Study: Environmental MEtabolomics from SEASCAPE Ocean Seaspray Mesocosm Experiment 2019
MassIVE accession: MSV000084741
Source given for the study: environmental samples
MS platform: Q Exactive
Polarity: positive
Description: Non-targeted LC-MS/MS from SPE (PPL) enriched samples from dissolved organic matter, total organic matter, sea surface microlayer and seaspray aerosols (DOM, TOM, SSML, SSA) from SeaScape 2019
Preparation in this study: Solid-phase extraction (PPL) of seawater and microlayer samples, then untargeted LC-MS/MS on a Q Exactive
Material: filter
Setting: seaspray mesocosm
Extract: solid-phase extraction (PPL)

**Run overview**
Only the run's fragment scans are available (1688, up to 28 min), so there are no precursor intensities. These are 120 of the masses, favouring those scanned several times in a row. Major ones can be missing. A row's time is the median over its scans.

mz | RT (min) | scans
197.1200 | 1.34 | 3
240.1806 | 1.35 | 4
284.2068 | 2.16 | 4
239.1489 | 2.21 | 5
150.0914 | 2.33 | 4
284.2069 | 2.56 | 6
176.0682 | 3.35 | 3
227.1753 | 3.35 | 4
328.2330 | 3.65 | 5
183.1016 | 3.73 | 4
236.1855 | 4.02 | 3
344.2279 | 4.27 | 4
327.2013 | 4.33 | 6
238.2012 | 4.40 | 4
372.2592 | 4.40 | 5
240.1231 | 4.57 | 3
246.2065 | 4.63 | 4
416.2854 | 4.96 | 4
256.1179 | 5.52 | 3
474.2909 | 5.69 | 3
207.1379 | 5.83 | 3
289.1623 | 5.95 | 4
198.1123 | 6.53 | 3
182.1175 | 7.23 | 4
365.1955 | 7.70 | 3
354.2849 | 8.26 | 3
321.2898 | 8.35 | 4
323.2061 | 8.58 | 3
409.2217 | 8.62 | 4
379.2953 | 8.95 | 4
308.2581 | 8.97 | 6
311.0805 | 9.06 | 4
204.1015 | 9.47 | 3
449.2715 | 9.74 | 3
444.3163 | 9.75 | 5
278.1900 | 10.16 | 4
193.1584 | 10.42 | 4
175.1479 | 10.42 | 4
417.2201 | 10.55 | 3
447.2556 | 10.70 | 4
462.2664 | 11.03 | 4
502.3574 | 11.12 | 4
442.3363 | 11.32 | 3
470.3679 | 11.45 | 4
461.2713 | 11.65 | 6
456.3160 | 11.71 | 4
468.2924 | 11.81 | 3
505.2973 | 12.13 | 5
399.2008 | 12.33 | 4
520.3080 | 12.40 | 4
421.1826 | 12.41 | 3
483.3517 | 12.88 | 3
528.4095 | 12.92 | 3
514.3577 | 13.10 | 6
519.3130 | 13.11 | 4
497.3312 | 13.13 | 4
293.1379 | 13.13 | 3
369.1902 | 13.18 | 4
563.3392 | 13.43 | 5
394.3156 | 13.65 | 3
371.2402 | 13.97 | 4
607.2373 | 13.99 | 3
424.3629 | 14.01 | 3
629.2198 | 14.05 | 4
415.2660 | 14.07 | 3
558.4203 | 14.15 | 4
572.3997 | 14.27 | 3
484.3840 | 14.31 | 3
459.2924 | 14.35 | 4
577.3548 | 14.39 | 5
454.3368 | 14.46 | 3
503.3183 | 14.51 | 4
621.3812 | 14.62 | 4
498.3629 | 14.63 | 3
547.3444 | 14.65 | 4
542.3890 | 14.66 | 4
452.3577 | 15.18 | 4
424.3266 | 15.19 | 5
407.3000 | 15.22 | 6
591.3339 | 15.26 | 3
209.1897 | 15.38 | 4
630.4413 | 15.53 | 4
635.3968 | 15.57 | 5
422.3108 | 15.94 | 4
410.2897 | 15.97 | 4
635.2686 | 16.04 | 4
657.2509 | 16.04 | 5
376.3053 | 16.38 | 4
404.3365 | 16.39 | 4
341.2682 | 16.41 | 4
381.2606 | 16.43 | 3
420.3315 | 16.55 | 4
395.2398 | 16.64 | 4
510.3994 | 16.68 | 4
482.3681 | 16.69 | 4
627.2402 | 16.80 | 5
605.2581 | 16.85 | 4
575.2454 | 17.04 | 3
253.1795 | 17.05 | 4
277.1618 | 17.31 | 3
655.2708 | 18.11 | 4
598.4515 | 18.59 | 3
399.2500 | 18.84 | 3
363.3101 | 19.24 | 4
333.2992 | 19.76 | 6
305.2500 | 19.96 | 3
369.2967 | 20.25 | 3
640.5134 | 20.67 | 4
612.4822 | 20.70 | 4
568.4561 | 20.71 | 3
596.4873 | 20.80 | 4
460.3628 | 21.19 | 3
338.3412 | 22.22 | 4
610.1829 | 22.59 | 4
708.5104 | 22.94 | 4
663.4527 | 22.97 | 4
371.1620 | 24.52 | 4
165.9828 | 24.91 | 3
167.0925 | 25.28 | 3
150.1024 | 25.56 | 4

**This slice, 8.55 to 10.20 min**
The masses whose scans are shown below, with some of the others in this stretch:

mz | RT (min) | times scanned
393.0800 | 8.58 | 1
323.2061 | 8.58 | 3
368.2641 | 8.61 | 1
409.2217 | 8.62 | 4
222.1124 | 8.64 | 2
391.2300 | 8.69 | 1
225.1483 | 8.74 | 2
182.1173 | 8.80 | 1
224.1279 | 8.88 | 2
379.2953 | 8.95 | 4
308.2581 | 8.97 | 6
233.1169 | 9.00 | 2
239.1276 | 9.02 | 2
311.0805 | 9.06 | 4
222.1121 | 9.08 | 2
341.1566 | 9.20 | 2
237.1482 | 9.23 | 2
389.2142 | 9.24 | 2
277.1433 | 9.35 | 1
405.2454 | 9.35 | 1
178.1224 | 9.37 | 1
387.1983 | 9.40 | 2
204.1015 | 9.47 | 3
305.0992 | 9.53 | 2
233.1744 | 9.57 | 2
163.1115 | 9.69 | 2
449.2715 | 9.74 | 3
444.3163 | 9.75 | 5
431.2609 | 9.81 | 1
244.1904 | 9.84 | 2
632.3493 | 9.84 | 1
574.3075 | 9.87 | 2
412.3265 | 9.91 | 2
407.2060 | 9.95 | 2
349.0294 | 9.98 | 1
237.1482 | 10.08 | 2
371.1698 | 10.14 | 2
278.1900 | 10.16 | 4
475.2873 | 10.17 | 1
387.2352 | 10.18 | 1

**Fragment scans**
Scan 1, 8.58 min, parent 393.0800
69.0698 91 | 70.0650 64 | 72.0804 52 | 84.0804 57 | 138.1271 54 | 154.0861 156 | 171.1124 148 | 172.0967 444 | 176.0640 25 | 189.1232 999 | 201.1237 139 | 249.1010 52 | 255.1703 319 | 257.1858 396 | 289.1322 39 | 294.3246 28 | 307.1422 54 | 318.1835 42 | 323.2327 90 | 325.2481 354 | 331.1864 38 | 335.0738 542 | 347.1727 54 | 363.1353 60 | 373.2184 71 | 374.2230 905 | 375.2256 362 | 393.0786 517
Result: Fragments with one fitting formula: 172.0967 C8H14NO3+, 171.1124 C8H15N2O2+, 154.0861 C8H12NO2+, 138.1271 C9H16N+, 84.0804 C5H10N+, 72.0804 C4H10N+, 70.0650 C4H8N+, 69.0698 C5H9+. No confident formula. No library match.

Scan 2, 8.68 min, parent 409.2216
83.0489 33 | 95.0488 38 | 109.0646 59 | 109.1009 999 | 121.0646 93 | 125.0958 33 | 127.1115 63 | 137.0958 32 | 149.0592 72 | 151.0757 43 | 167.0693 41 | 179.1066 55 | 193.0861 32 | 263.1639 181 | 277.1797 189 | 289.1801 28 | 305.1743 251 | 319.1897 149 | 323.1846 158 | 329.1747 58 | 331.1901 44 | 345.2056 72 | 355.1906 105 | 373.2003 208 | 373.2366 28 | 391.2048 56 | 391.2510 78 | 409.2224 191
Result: The ion is C22H33O7+.
Peaks:
m/z 109.0646 C7H9O+
m/z 109.1009 C8H13+
m/z 121.0646 C8H9O+
m/z 127.1115 C8H15O+
m/z 149.0592 C9H9O2+
m/z 151.0757 C9H11O2+
m/z 167.0693 C9H11O3+
m/z 179.1066 C11H15O2+
m/z 263.1639 C16H23O3+ (C6H10O4 lost)
m/z 277.1797 C17H25O3+ (C5H8O4 lost)
m/z 305.1743 C18H25O4+ (C4H8O3 lost)
m/z 319.1897 C19H27O4+ (C3H6O3 lost)
m/z 323.1846 C18H27O5+ (C4H6O2 lost)
m/z 329.1747 C20H25O4+
m/z 331.1901 C20H27O4+ (C2H6O3 lost)
m/z 345.2056 C21H29O4+ (CH2O2 + H2O lost)
m/z 355.1906 C22H27O4+ (3 H2O lost)
m/z 373.2003 C22H29O5+ (2 H2O lost)
m/z 409.2224 C22H33O7+ (precursor)

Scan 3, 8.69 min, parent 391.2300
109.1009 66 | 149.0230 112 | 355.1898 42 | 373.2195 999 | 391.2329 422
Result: Neutral losses: H2O to 373.2195. Tentative formulas, best first: C23H35O3S+, score 0.78. The first would be C23H34O3S as [M+H]+. Under C23H35O3S+: fragment formulas: 373.2195 C23H33O2S+, 149.0230 C8H5O3+, 109.1009 C8H13+. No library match.

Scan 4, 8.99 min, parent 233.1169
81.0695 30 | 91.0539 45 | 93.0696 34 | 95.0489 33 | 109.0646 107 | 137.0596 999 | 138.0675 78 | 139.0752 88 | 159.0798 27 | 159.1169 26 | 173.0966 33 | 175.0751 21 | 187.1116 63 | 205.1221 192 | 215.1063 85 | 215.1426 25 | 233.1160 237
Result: The ion is C14H17O3+.
Peaks:
m/z 91.0539 C7H7+ (C7H10O3 lost)
m/z 109.0646 C7H9O+ (C7H8O2 lost)
m/z 137.0596 C8H9O2+ (C6H8O lost)
m/z 139.0752 C8H11O2+ (C6H6O lost)
m/z 187.1116 C13H15O+ (CH2O2 lost)
m/z 205.1221 C13H17O2+ (CO lost)
m/z 215.1063 C14H15O2+ (H2O lost)
m/z 233.1160 C14H17O3+ (precursor)

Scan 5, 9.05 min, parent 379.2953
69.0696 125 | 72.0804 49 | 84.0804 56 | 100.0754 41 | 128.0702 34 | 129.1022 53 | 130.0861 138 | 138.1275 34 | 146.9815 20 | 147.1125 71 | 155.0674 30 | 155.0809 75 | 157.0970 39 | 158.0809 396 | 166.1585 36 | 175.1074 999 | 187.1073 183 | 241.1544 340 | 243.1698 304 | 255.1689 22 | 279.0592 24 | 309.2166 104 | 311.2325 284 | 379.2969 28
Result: C22H39N2O3+; most likely C22H38N2O3 as [M+H]+. No structure assigned.
Peaks:
m/z 69.0696 C5H9+
m/z 72.0804 C4H10N+
m/z 84.0804 C5H10N+
m/z 100.0754 C5H10NO+
m/z 129.1022 C6H13N2O+
m/z 130.0861 C6H12NO2+
m/z 147.1125 C6H15N2O2+
m/z 155.0809 C7H11N2O2+
m/z 158.0809 C7H12NO3+
m/z 175.1074 C7H15N2O3+
m/z 187.1073 C8H15N2O3+ (C14H24 lost)
m/z 241.1544 C12H21N2O3+ (C10H18 lost)
m/z 243.1698 C12H23N2O3+ (C10H16 lost)
m/z 309.2166 C17H29N2O3+ (C5H10 lost)
m/z 311.2325 C17H31N2O3+ (C5H8 lost)
m/z 379.2969 C22H39N2O3+ (precursor)

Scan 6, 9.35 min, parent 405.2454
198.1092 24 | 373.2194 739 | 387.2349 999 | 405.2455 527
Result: Neutral losses: H2O to 387.2349, CH4O to 373.2194. Tentative formulas, best first: C22H31F2N4O+, score 0.17. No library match.

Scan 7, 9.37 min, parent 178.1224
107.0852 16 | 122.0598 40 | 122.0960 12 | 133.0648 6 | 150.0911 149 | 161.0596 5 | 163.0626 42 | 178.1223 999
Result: C11H16NO+; most likely C11H15NO as [M+H]+. No structure assigned.
Peaks:
m/z 107.0852 C8H11+ (C3H5NO lost)
m/z 122.0598 C7H8NO+ (C4H8 lost)
m/z 122.0960 C8H12N+ (C3H4O lost)
m/z 133.0648 C9H9O+ (C2H7N lost)
m/z 150.0911 C9H12NO+ (C2H4 lost)
m/z 178.1223 C11H16NO+ (precursor)

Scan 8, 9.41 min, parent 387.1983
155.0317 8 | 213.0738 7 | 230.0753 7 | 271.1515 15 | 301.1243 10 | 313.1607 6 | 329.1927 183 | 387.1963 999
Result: Ion formula probably C17H32NaO8+.
Peaks:
m/z 155.0317 C5H8NaO4+
m/z 271.1515 C12H24NaO5+ (C5H8O3 lost)
m/z 301.1243 C12H22NaO7+ (C5H10O lost)
m/z 329.1927 C15H30NaO6+ (C2H2O2 lost)
m/z 387.1963 C17H32NaO8+ (precursor)

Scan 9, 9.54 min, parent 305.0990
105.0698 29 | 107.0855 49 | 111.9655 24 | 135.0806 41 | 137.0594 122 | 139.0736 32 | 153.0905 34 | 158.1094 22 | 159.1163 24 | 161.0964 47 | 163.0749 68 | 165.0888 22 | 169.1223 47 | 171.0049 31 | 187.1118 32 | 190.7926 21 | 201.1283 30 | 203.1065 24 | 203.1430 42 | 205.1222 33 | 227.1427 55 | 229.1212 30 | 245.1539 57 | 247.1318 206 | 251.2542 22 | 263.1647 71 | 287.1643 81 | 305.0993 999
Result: Ion formula probably C14H18NaO6+. This scan alone may not settle the call.
Peaks:
m/z 105.0698 C8H9+
m/z 107.0855 C8H11+ (C6H7NaO6 lost)
m/z 135.0806 C9H11O+ (C5H7NaO5 lost)
m/z 137.0594 C8H9O2+ (C6H9NaO4 lost)
m/z 139.0736 C6H12NaO2+ (C8H6O4 lost)
m/z 153.0905 C9H13O2+ (C5H5NaO4 lost)
m/z 158.1094 C12H14+•
m/z 159.1163 C12H15+ (C2H3NaO6 lost)
m/z 161.0964 C11H13O+ (C3H5NaO5 lost)
m/z 163.0749 C10H11O2+ (C4H7NaO4 lost)
m/z 165.0888 C8H14NaO2+ (C6H4O4 lost)
m/z 169.1223 C10H17O2+ (C4HNaO4 lost)
m/z 187.1118 C13H15O+ (CH3NaO5 lost)
m/z 203.1065 C13H15O2+ (CH3NaO4 lost)
m/z 305.0993 C14H18NaO6+ (precursor)

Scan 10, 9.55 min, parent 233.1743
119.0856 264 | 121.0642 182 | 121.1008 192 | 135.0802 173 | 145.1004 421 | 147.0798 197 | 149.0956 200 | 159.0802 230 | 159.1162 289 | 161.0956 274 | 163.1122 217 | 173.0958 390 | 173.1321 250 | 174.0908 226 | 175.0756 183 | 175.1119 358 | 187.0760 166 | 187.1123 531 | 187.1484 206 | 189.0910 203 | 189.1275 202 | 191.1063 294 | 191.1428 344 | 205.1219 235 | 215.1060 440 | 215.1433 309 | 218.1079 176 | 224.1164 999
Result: No confident formula. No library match.

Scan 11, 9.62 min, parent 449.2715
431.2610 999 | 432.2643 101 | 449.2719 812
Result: C20H42NaO9+; most likely C20H42O9 as [M+Na]+. No structure assigned. Likely class: Organooxygen compounds. This ion alone may not settle the call.
Peaks:
m/z 431.2610 C20H40NaO8+ (H2O lost)
m/z 449.2719 C20H42NaO9+ (precursor)

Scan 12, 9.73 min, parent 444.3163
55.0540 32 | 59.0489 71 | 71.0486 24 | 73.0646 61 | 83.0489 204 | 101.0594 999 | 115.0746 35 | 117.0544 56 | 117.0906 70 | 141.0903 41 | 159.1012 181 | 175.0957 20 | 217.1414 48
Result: Comes out with scan 11, and together they fit one molecule, C20H42O9, as [M+Na]+ there and [M+NH4]+ here. The ion is then C20H46NO9+.
Peaks:
m/z 59.0489 C3H7O+
m/z 73.0646 C4H9O+
m/z 83.0489 C5H7O+
m/z 101.0594 C5H9O2+
m/z 117.0544 C5H9O3+
m/z 117.0906 C6H13O2+
m/z 141.0903 C8H13O2+
m/z 159.1012 C8H15O3+

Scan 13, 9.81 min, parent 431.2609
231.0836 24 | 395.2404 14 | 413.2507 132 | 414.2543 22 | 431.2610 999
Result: C20H40NaO8+; most likely C20H40O8 as [M+Na]+. No structure assigned. Likely class: Fatty Acyls.
Peaks:
m/z 231.0836 C8H16NaO6+
m/z 413.2507 C20H38NaO7+ (H2O lost)
m/z 431.2610 C20H40NaO8+ (precursor)

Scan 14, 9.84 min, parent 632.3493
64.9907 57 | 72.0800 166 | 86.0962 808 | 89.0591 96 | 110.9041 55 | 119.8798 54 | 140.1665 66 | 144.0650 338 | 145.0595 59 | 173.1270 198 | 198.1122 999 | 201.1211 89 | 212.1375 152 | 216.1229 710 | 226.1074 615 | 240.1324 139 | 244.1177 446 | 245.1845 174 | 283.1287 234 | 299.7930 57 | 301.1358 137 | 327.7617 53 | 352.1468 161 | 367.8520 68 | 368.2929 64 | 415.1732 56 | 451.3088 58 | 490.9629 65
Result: Fragments with one fitting formula: 144.0650 C6H10NO3+, 89.0591 C4H9O2+, 86.0962 C5H12N+. Often a marker: 86.0962 (leucine or isoleucine immonium); isomers are possible. No confident formula. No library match.

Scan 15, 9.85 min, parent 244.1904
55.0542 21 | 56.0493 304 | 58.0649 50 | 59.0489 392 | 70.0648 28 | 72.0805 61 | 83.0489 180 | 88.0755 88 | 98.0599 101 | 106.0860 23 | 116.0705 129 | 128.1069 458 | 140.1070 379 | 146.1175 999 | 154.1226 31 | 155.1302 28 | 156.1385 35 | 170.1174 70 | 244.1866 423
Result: Tentatively CC(C)(O)CON1C(C)(C)CC(=O)CC1(C)C (C13H25NO3, [M+H]+).
Peaks:
m/z 56.0493 C3H6N+ (C10H20O3 lost)
m/z 58.0649 C3H8N+ (C10H18O3 lost)
m/z 59.0489 C3H7O+ (C10H19NO2 lost)
m/z 72.0805 C4H10N+ (C9H16O3 lost)
m/z 83.0489 C5H7O+ (C8H19NO2 lost)
m/z 88.0755 C4H10NO+ (C9H16O2 lost)
m/z 98.0599 C5H8NO+ (C8H18O2 lost)
m/z 116.0705 C5H10NO2+ (C8H16O lost)
m/z 128.1069 C7H14NO+ (C6H12O2 lost)
m/z 140.1070 C8H14NO+ (C5H12O2 lost)
m/z 146.1175 C7H16NO2+ (C6H10O lost)
m/z 170.1174 C9H16NO2+ (C4H10O lost)
Ranked candidates for C13H25NO3 [M+H]+:
0.63 CC(C)(O)CON1C(C)(C)CC(=O)CC1(C)C
0.07 CC(C)(O)CON1CCC(=O)C(C)(C)C1(C)C
0.30 something else

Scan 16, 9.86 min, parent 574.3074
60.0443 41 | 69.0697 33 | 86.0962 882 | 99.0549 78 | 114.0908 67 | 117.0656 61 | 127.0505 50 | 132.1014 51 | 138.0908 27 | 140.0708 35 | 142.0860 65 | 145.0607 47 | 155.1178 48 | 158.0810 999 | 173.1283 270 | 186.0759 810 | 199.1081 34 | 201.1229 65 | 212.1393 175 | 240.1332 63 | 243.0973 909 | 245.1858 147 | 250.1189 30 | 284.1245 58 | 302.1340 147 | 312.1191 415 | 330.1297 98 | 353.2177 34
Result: C25H44N5O10+; most likely C25H43N5O10 as [M+H]+. No structure assigned.
Peaks:
m/z 60.0443 C2H6NO+
m/z 86.0962 C5H12N+
m/z 99.0549 C4H7N2O+
m/z 114.0908 C6H12NO+
m/z 117.0656 C4H9N2O2+
m/z 127.0505 C5H7N2O2+
m/z 132.1014 C6H14NO2+
m/z 142.0860 C7H12NO2+
m/z 145.0607 C5H9N2O3+
m/z 155.1178 C8H15N2O+
m/z 158.0810 C7H12NO3+
m/z 173.1283 C8H17N2O2+
m/z 186.0759 C8H12NO4+
m/z 201.1229 C9H17N2O3+
m/z 212.1393 C10H18N3O2+
m/z 240.1332 C11H18N3O3+
m/z 243.0973 C10H15N2O5+
m/z 245.1858 C12H25N2O3+
m/z 284.1245 C12H18N3O5+
m/z 302.1340 C12H20N3O6+
m/z 312.1191 C13H18N3O6+
m/z 330.1297 C13H20N3O7+

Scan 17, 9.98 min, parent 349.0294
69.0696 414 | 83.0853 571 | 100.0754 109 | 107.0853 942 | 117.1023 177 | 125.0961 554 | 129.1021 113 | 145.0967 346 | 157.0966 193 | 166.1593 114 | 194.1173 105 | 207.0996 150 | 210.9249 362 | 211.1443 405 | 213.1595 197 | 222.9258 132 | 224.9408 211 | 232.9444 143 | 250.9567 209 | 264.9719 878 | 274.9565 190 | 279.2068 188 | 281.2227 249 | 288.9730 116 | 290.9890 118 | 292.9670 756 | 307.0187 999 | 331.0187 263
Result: Neutral losses: H2O to 331.0187, C2H2O to 307.0187, C4H8 to 292.9670. Fragments with one fitting formula: 145.0967 C6H13N2O2+, 129.1021 C6H13N2O+, 125.0961 C8H13O+, 117.1023 C5H13N2O+, 107.0853 C8H11+, 100.0754 C5H10NO+, 83.0853 C6H11+, 69.0696 C5H9+. No confident formula. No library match.

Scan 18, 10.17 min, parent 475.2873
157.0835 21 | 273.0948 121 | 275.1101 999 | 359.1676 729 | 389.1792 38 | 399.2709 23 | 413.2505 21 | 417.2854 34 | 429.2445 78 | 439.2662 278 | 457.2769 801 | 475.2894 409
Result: Neutral losses: H2O to 457.2769, 2 H2O to 439.2662. Tentative formulas, best first: C28H43O4S+, score 0.64. Under C28H43O4S+: assigned ions: 457.2769 C28H41O3S+, 439.2662 C28H39O2S+, 429.2445 C26H37O3S+, 359.1676 C21H27O3S+, 275.1101 C16H19O2S+, 273.0948 C16H17O2S+. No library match.

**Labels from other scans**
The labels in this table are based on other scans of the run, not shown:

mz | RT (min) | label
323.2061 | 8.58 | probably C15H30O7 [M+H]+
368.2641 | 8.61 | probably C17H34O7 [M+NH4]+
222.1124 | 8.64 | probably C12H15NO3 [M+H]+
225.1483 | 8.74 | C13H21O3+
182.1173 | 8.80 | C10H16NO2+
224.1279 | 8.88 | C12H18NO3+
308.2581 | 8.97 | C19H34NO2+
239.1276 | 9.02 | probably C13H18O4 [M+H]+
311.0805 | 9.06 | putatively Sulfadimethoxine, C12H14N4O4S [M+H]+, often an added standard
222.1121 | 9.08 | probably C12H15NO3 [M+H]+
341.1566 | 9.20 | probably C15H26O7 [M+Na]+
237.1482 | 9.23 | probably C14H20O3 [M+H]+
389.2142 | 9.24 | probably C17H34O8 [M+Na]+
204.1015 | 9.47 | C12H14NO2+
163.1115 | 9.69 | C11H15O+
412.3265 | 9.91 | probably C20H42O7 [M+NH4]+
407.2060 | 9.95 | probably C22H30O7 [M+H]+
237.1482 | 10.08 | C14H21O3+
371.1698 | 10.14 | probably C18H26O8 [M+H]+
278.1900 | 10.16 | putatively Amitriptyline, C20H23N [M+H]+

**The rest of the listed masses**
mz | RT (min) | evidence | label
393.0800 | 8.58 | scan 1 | not assigned
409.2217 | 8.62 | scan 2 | C22H33O7+
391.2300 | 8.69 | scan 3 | not assigned
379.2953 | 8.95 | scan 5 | probably C22H38N2O3 [M+H]+
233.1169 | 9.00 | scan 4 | C14H17O3+
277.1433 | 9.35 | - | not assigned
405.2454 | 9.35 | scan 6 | not assigned
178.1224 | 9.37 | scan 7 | probably C11H15NO [M+H]+
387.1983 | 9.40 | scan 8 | tentatively C17H32NaO8+
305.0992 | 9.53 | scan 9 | tentatively C14H18NaO6+
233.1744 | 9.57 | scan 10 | not assigned
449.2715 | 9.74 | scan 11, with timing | probably [M+Na]+ of the molecule that gives 444.3163 (C20H42O9)
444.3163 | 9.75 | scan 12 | probably C20H42O9 [M+NH4]+
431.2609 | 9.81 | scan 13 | probably C20H40O8 [M+Na]+
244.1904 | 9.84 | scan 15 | tentatively CC(C)(O)CON1C(C)(C)CC(=O)CC1(C)C, C13H25NO3 [M+H]+, usually a lab contaminant
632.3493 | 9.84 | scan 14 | not assigned
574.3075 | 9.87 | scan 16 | probably C25H43N5O10 [M+H]+
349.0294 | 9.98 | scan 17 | not assigned
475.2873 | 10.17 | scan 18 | not assigned
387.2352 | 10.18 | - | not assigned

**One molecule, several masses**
- At 9.75 min, 2 masses probably come from one molecule, C20H42O9: 444.3163 [M+NH4]+ and 449.2715 [M+Na]+.